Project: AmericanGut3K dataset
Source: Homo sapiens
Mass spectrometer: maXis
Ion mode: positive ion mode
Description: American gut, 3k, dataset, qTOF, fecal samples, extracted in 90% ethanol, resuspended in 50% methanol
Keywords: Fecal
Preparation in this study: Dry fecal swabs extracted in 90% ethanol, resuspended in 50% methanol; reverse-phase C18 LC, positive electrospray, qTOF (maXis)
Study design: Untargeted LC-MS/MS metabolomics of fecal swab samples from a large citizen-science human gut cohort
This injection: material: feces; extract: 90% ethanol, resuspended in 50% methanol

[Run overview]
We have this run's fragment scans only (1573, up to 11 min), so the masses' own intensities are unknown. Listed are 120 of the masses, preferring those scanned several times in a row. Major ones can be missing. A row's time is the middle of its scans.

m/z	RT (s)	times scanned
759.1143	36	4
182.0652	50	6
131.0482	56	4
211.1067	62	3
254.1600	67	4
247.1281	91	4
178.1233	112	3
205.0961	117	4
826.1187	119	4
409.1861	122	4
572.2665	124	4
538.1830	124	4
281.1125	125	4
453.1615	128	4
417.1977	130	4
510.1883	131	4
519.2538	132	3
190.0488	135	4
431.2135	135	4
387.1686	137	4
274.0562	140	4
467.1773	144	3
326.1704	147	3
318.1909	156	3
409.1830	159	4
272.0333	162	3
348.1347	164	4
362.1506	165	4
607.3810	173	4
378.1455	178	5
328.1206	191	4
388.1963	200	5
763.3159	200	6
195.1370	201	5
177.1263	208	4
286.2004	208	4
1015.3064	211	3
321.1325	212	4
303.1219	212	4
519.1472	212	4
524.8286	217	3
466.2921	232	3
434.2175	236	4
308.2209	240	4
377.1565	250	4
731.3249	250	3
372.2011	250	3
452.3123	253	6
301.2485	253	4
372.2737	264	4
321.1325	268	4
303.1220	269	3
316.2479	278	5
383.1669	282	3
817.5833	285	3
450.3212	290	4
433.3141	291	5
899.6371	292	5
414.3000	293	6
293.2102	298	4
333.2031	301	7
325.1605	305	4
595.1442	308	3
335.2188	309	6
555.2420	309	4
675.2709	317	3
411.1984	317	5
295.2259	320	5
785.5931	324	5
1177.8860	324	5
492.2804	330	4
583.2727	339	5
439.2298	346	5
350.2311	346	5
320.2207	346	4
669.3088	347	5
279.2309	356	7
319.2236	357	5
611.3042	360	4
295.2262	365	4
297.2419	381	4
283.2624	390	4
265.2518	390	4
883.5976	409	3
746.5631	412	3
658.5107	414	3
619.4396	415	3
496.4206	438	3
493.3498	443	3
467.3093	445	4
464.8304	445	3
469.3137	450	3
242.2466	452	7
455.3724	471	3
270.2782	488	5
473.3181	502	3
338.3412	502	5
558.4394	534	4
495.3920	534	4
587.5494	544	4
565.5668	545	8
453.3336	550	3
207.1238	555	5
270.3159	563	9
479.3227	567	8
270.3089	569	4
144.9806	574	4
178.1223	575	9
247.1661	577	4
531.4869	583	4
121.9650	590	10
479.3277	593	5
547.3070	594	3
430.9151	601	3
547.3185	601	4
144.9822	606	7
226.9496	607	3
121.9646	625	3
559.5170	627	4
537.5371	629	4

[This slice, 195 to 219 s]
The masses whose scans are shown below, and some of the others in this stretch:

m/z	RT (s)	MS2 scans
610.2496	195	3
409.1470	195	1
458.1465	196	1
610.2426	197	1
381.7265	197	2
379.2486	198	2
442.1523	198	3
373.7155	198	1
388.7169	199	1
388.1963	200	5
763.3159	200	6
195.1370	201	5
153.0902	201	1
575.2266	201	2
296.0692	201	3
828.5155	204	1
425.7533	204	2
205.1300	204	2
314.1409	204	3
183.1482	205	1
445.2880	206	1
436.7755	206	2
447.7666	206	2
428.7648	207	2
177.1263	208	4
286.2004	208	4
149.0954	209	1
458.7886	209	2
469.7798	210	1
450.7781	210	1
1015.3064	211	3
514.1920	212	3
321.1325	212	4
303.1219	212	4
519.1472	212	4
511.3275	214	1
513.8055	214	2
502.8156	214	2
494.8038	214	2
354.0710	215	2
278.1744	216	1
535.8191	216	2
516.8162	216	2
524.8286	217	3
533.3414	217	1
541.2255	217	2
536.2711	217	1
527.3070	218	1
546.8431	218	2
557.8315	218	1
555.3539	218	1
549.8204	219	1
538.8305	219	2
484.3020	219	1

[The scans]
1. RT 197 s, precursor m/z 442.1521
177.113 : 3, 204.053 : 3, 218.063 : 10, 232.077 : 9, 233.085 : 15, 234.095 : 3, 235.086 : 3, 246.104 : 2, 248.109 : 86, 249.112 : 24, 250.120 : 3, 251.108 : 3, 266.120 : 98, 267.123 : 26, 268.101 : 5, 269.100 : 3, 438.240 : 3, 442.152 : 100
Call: Neutral losses: C6H8O6 to 266.120. Tentative formulas, best first: C20H28NO8S+, score 0.63. Under C20H28NO8S+: assigned product ions: 268.101 C9H18NO8+, 266.120 C14H20NO2S+, 248.109 C14H18NOS+, 232.077 C13H14NOS+, 218.063 C12H12NOS+.

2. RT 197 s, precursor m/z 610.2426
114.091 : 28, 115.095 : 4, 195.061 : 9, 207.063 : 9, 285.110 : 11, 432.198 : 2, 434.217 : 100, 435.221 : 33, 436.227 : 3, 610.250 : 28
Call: Tentative formulas, best first: C24H40N3O15+, score 0.21.

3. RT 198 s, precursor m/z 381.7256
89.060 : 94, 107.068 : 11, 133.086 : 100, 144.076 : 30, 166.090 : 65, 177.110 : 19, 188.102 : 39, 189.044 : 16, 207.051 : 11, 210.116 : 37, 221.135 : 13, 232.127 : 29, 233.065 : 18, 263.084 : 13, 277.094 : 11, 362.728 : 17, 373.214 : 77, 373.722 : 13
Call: Low-mass fragments fit 144.076 C5H10N3O2+, 133.086 C6H13O3+, 89.060 C4H9O2+.

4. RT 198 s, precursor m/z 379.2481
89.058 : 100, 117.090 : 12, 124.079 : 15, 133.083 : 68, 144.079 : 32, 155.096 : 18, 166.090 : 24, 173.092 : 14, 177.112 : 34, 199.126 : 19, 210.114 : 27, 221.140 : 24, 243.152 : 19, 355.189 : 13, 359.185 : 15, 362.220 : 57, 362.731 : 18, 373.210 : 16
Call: Ion formula probably C22H35O5+. A better scan would help confirm this. Much of the strong signal is not assigned to this ion.

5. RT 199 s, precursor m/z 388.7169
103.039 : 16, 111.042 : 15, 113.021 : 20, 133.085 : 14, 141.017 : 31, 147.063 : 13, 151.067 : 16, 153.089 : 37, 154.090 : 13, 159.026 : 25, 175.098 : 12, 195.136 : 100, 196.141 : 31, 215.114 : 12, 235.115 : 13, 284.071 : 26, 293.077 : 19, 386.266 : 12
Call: Low-mass fragments fit 103.039 C4H7O3+.

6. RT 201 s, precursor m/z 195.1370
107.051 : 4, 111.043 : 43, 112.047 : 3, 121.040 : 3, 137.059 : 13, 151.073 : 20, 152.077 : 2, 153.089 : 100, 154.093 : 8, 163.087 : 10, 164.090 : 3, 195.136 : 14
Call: Ion formula probably C12H19O2+. This ion alone may not settle the call. Estimated probability 0.60.
Fragment ions:
  195.136 C12H19O2+ (precursor)
  153.089 C9H13O2+ loss of C3H6
  137.059 C8H9O2+ loss of C4H10
  111.043 C6H7O2+ loss of C6H12

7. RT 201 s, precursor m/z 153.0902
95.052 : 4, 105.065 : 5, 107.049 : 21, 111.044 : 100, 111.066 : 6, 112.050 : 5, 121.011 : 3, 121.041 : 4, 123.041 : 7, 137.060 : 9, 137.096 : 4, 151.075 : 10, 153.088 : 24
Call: Ion formula C9H13O2+; adduct and structure open. Possibly formed in the source. Estimated probability 0.98.
Fragment ions:
  153.088 C9H13O2+ (precursor)
  111.044 C6H7O2+ loss of C3H6
  107.049 C7H7O+ loss of C2H6O

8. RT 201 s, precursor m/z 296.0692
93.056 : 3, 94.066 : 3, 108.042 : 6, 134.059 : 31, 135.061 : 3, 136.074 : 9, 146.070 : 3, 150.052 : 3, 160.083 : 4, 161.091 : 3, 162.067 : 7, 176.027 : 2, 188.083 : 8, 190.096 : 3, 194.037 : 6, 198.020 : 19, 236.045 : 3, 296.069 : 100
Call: Acetyl-sulfamethoxazole, C12H13N3O4S, [M+H]+, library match (level 2). SMILES O=C(C)Nc1ccc(S(=O)(=O)Nc2cc(C)on2)cc1.
Fragment ions:
  296.069 C12H14N3O4S+ (precursor)
  194.037 C8H8N3OS+
  190.096 C10H12N3O+
  176.027 C8H6N3S+
  162.067 C10H10O2+•
  146.070 C8H8N3+
  136.074 C8H10NO+
  134.059 C8H8NO+

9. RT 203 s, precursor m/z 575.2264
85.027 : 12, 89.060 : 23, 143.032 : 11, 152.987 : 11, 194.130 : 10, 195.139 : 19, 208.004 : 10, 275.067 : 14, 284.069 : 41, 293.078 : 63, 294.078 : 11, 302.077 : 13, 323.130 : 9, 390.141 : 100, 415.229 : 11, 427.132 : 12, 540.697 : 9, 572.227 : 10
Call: Low-mass fragments fit 89.060 C4H9O2+, 85.027 C4H5O2+.

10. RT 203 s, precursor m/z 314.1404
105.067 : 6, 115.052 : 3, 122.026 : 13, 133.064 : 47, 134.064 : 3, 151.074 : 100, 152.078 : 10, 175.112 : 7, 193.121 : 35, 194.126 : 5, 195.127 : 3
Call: C15H24NO4S+; most likely C15H23NO4S as [M+H]+. No structure assigned. Estimated probability 0.92.
Fragment ions:
  193.121 C12H17O2+
  151.074 C9H11O2+
  133.064 C9H9O+
  122.026 C3H8NO2S+

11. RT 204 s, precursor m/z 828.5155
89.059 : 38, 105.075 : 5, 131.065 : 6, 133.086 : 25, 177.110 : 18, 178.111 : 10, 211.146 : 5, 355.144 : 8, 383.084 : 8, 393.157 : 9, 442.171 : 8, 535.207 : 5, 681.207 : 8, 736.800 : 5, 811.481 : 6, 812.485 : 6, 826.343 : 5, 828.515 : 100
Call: Likely OCCOCCOCCOCCOCCOCCOCCOCCOCCOCCOCCOCCOCCOCCOCCOCCOCCOCCO (C36H74O19, [M+NH4]+).

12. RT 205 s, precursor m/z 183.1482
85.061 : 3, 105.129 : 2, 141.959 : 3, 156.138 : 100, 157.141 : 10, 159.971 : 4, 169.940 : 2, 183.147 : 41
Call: C10H19N2O+; most likely C10H18N2O as [M+H]+. No structure assigned. A better scan would help confirm this. Estimated probability 0.88.
Fragment ions:
  183.147 C10H19N2O+ (precursor)
  156.138 C9H18NO+ loss of HCN

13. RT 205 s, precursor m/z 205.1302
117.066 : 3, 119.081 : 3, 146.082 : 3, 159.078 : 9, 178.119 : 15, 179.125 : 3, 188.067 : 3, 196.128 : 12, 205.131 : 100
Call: Comes out with scan 12, and the two masses fit one molecule, C10H18N2O, as [M+H]+ there and [M+Na]+ here. The ion is then C10H18N2NaO+.
Fragment ions:
  205.131 C10H18N2NaO+ (precursor)
  178.119 C9H17NNaO+ loss of HCN
  159.078 C9H12NaO+ loss of CH6N2

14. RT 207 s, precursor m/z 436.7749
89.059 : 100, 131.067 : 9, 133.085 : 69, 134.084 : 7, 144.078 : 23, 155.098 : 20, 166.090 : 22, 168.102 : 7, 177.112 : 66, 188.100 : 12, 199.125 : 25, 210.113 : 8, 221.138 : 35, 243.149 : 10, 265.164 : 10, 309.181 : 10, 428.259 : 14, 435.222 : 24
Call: Low-mass fragments fit 168.102 C9H14NO2+, 133.085 C6H13O3+, 89.059 C4H9O2+.

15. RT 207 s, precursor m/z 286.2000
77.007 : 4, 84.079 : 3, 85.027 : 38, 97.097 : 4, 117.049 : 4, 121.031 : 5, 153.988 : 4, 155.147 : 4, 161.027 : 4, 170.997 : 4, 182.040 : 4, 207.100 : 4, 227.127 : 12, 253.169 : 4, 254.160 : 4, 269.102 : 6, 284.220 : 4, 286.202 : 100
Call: Neutral losses: C3H9N to 227.127. Low-mass fragments fit 85.027 C4H5O2+.

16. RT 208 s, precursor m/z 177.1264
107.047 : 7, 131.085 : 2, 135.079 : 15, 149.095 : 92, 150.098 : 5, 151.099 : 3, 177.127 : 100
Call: Ion formula C12H17O+; adduct and structure open. Estimated probability 1.00.
Fragment ions:
  177.127 C12H17O+ (precursor)
  149.095 C10H13O+ loss of C2H4
  135.079 C9H11O+ loss of C3H6

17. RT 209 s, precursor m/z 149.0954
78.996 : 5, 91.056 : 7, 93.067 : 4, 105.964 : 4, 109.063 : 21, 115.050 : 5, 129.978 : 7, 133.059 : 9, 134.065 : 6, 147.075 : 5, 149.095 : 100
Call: Ion formula probably C10H13O+.

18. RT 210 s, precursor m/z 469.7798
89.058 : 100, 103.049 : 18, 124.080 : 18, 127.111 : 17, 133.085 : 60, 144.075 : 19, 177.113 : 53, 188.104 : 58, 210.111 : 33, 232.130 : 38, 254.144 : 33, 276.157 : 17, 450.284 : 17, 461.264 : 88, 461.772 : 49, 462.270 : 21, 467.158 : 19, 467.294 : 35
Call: Low-mass fragments fit 144.075 C5H10N3O2+, 103.049 C3H7N2O2+, 89.058 C4H9O2+.

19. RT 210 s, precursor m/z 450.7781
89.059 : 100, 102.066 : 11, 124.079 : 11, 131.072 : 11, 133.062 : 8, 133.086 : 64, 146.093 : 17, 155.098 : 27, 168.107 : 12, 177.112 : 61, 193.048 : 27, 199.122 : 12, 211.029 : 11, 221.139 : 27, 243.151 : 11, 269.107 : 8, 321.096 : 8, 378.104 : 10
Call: Low-mass fragments fit 133.086 C6H13O3+, 89.059 C4H9O2+.

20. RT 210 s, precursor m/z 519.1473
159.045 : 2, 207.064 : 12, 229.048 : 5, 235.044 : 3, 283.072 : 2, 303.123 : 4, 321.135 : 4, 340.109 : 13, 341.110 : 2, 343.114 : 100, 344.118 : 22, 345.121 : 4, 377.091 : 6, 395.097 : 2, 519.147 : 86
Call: [M+Na]+ of C23H28O12; probably mycophenolic acid acyl glucuronide, COc1c(C)c2c(c(O)c1CC=C(C)CCC(=O)OC1OC(C(=O)O)C(O)C(O)C1O)C(=O)OC2 or a near isomer. Estimated probability 0.73.
Fragment ions:
  519.147 C23H28NaO12+ (precursor)
  343.114 C17H20NaO6+
  229.048 C13H9O4+
  207.064 C11H11O4+

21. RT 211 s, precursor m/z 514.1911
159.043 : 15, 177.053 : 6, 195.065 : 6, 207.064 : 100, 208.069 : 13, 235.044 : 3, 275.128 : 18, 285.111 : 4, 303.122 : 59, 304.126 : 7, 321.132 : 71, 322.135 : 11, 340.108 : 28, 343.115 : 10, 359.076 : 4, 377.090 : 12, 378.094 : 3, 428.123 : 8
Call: Appears at about the same time as scan 20, and the two masses fit one molecule, C23H28O12, as [M+Na]+ there and [M+NH4]+ here. Tentatively mycophenolic acid acyl glucuronide, COc1c(C)c2c(c(O)c1CC=C(C)CCC(=O)OC1OC(C(=O)O)C(O)C(O)C1O)C(=O)OC2 or a related isomer (C23H28O12, [M+NH4]+). Estimated probability 0.68.
Fragment ions:
  321.132 C17H21O6+
  303.122 C17H19O5+
  285.111 C17H17O4+
  275.128 C19H17NO+•
  207.064 C11H11O4+
  195.065 C10H11O4+
  177.053 C10H9O3+
  159.043 C10H7O2+

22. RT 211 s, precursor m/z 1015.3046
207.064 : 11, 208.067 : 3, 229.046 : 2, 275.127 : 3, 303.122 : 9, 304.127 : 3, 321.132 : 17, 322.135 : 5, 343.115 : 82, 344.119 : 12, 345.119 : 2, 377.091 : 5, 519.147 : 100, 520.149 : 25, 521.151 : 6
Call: Comes out with scan 20, and together they fit one molecule, C23H28O12, as [M+Na]+ there and [2M+Na]+ here. That would make the ion C46H56NaO24+.
Fragment ions:
  321.132 C17H21O6+
  303.122 C17H19O5+
  207.064 C11H11O4+

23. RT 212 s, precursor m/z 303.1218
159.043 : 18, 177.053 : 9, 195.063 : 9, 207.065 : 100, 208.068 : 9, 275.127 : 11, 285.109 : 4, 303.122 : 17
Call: Ion formula C17H19O5+; adduct and structure open. Estimated probability 1.00.
Fragment ions:
  303.122 C17H19O5+ (precursor)
  275.127 C16H19O4+ loss of CO
  207.065 C11H11O4+ loss of C6H8O
  195.063 C10H11O4+
  177.053 C10H9O3+
  159.043 C10H7O2+

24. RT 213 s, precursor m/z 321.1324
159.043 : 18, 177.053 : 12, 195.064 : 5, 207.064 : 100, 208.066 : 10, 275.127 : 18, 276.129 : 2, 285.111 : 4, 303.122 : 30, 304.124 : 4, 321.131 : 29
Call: Level 2: mycophenolic acid | C17H20O6 | [M+H]+ | c1(OC)c(C)c2c(c(O)c1CC=C(C)CCC(=O)O)C(=O)OC2.
Fragment ions:
  321.131 C17H21O6+ (precursor)
  303.122 C17H19O5+ loss of H2O
  285.111 C17H17O4+ loss of 2 H2O
  275.127 C16H19O4+ loss of CH2O2
  207.064 C11H11O4+
  195.064 C10H11O4+
  177.053 C10H9O3+
  159.043 C10H7O2+

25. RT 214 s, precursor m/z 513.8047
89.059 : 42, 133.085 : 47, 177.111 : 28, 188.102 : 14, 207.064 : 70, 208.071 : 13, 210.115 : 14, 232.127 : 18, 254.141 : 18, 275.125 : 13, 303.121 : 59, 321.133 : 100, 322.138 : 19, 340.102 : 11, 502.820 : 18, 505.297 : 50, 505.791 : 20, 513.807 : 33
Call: Low-mass fragments fit 89.059 C4H9O2+.

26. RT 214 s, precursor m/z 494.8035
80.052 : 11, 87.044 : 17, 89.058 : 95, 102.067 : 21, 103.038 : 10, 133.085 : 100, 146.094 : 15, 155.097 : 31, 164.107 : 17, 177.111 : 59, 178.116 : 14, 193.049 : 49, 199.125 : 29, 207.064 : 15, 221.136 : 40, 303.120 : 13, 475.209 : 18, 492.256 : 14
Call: Low-mass fragments fit 133.085 C6H13O3+, 103.038 C4H7O3+, 89.058 C4H9O2+, 87.044 C4H7O2+.

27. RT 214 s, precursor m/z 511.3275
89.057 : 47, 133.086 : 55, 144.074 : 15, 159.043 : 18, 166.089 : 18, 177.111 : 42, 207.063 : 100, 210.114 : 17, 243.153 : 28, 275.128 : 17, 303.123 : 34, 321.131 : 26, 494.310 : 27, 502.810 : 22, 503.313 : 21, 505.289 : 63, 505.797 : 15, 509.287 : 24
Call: Ion formula probably C28H47O8+. A better scan would help confirm this. Much of the strong signal is not assigned to this ion.

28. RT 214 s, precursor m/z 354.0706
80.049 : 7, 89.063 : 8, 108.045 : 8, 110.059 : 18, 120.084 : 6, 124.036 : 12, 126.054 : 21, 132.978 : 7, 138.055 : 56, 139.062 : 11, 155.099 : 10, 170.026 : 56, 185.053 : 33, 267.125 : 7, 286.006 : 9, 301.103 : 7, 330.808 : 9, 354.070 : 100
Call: Likely 4'-O-Demethyl pantoprazole sulfide, COc1c(CSc2nc3ccc(OC(F)F)cc3[nH]2)[nH]ccc1=O (C15H13F2N3O3S, [M+H]+). Estimated probability 0.87.
Chance of each structure for C15H13F2N3O3S [M+H]+:
  0.87 4'-O-Demethyl pantoprazole sulfide, COc1c(CSc2nc3ccc(OC(F)F)cc3[nH]2)[nH]ccc1=O
  0.13 other
Fragment ions:
  354.070 C15H14F2N3O3S+ (precursor)
  185.053 C8H10FN2S+
  170.026 C7H8NO2S+
  139.062 C7H9NO2+•
  138.055 C4H9FNO3+
  132.978 C4HF2NS+•
  126.054 C6H8NO2+
  110.059 C6H8NO+

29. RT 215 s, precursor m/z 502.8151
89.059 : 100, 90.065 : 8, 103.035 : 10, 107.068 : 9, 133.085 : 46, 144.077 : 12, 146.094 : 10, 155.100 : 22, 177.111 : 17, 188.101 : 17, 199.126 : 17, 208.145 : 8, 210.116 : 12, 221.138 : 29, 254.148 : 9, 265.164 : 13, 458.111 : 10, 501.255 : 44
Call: Low-mass fragments fit 89.059 C4H9O2+.

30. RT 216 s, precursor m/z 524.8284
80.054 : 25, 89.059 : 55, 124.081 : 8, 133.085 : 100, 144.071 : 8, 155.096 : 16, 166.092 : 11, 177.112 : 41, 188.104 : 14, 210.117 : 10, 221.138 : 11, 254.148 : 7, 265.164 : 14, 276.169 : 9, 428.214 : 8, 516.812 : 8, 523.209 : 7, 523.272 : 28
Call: Low-mass fragments fit 89.059 C4H9O2+.

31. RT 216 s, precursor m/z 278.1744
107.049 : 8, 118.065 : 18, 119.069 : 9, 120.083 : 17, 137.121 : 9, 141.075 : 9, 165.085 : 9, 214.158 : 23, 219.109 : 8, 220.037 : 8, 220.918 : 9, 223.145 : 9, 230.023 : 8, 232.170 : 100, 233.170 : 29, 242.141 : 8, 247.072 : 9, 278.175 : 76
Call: C16H24NO3+; most likely C16H23NO3 as [M+H]+. No structure assigned.

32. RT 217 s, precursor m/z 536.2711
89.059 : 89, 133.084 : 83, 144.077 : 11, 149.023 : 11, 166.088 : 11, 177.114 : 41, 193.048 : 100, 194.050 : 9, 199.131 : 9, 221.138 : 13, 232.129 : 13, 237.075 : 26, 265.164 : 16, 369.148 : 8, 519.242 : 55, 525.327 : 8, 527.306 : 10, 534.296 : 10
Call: Ion formula C24H42NO12+; adduct and structure open. Estimated probability 0.95.
Fragment ions:
  519.242 C24H39O12+ loss of NH3
  265.164 C12H25O6+
  237.075 C12H13O5+
  221.138 C10H21O5+
  199.131 C11H19O3+
  193.048 C10H9O4+
  177.114 C11H15NO+•
  89.059 C4H9O2+

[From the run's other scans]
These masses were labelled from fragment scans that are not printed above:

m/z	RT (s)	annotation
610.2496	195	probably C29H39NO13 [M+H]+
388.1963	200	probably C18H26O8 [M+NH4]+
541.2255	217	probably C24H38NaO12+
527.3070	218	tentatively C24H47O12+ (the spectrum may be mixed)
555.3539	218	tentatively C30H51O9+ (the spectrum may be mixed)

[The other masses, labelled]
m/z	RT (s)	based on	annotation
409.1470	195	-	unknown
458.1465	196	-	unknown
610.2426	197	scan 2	unknown
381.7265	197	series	probably a PEG-type polymer or detergent, one of a series with steps of C2H4O
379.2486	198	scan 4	tentatively C22H35O5+ (the spectrum may be mixed)
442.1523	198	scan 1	unknown
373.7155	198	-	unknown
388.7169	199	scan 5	unknown
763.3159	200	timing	probably [2M+Na]+ of the molecule that gives 388.1963 (C18H26O8)
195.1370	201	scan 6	tentatively C12H19O2+
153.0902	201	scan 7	probably C9H13O2+
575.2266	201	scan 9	unknown
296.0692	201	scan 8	putatively Acetyl-sulfamethoxazole, C12H13N3O4S [M+H]+
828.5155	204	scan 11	likely OCCOCCOCCOCCOCCOCCOCCOCCOCCOCCOCCOCCOCCOCCOCCOCCOCCOCCO, C36H74O19 [M+NH4]+, usually a lab contaminant
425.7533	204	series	probably a PEG-type polymer or detergent, one of a series with steps of C2H4O
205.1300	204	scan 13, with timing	probably [M+Na]+ of the molecule that gives 183.1482 (C10H18N2O)
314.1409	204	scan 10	probably C15H23NO4S [M+H]+
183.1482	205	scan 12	probably C10H18N2O [M+H]+
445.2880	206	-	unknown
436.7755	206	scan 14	unknown
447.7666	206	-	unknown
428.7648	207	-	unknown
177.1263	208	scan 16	C12H17O+
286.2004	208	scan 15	unknown
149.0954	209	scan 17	tentatively C10H13O+
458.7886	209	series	probably a PEG-type polymer or detergent, one of a series with steps of C2H4O
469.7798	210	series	probably a PEG-type polymer or detergent, one of a series with steps of C2H4O
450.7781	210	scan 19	unknown
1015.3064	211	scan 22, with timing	probably [2M+Na]+ of the molecule that gives 519.1472 (likely mycophenolic acid acyl glucuronide or an isomer)
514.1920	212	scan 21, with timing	probably [M+NH4]+ of the molecule that gives 519.1472 (likely mycophenolic acid acyl glucuronide or an isomer)
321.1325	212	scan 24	putatively mycophenolic acid, C17H20O6 [M+H]+
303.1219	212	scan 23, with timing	probably [M+H-H2O]+ of the molecule that gives 321.1325 (putatively mycophenolic acid)
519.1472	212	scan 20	likely mycophenolic acid acyl glucuronide or an isomer, C23H28O12 [M+Na]+
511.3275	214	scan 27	tentatively C28H47O8+ (the spectrum may be mixed)
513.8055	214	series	probably a PEG-type polymer or detergent, one of a series with steps of C2H4O
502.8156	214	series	probably a PEG-type polymer or detergent, one of a series with steps of C2H4O
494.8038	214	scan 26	unknown
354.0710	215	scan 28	likely 4'-O-Demethyl pantoprazole sulfide, C15H13F2N3O3S [M+H]+
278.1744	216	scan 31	probably C16H23NO3 [M+H]+
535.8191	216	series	probably a PEG-type polymer or detergent, one of a series with steps of C2H4O
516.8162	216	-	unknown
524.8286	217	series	probably a PEG-type polymer or detergent, one of a series with steps of C2H4O
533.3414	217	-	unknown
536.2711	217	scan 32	C24H42NO12+
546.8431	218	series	probably a PEG-type polymer or detergent, one of a series with steps of C2H4O
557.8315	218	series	probably a PEG-type polymer or detergent, one of a series with steps of C2H4O
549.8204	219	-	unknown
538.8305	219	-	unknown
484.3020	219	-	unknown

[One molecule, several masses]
- At 200 s, 2 masses probably come from one molecule, C18H26O8: 388.1963 [M+NH4]+ and 763.3159 [2M+Na]+.
- At 205 s, 2 masses probably come from one molecule, C10H18N2O: 183.1482 [M+H]+ and 205.1300 [M+Na]+.
- At 212 s, 2 masses probably come from one molecule, putatively mycophenolic acid (C17H20O6): 321.1325 [M+H]+ and 303.1219 [M+H-H2O]+.
- At 212 s, 3 masses probably come from one molecule, likely mycophenolic acid acyl glucuronide or an isomer (C23H28O12): 519.1472 [M+Na]+, 514.1920 [M+NH4]+ and 1015.3064 [2M+Na]+.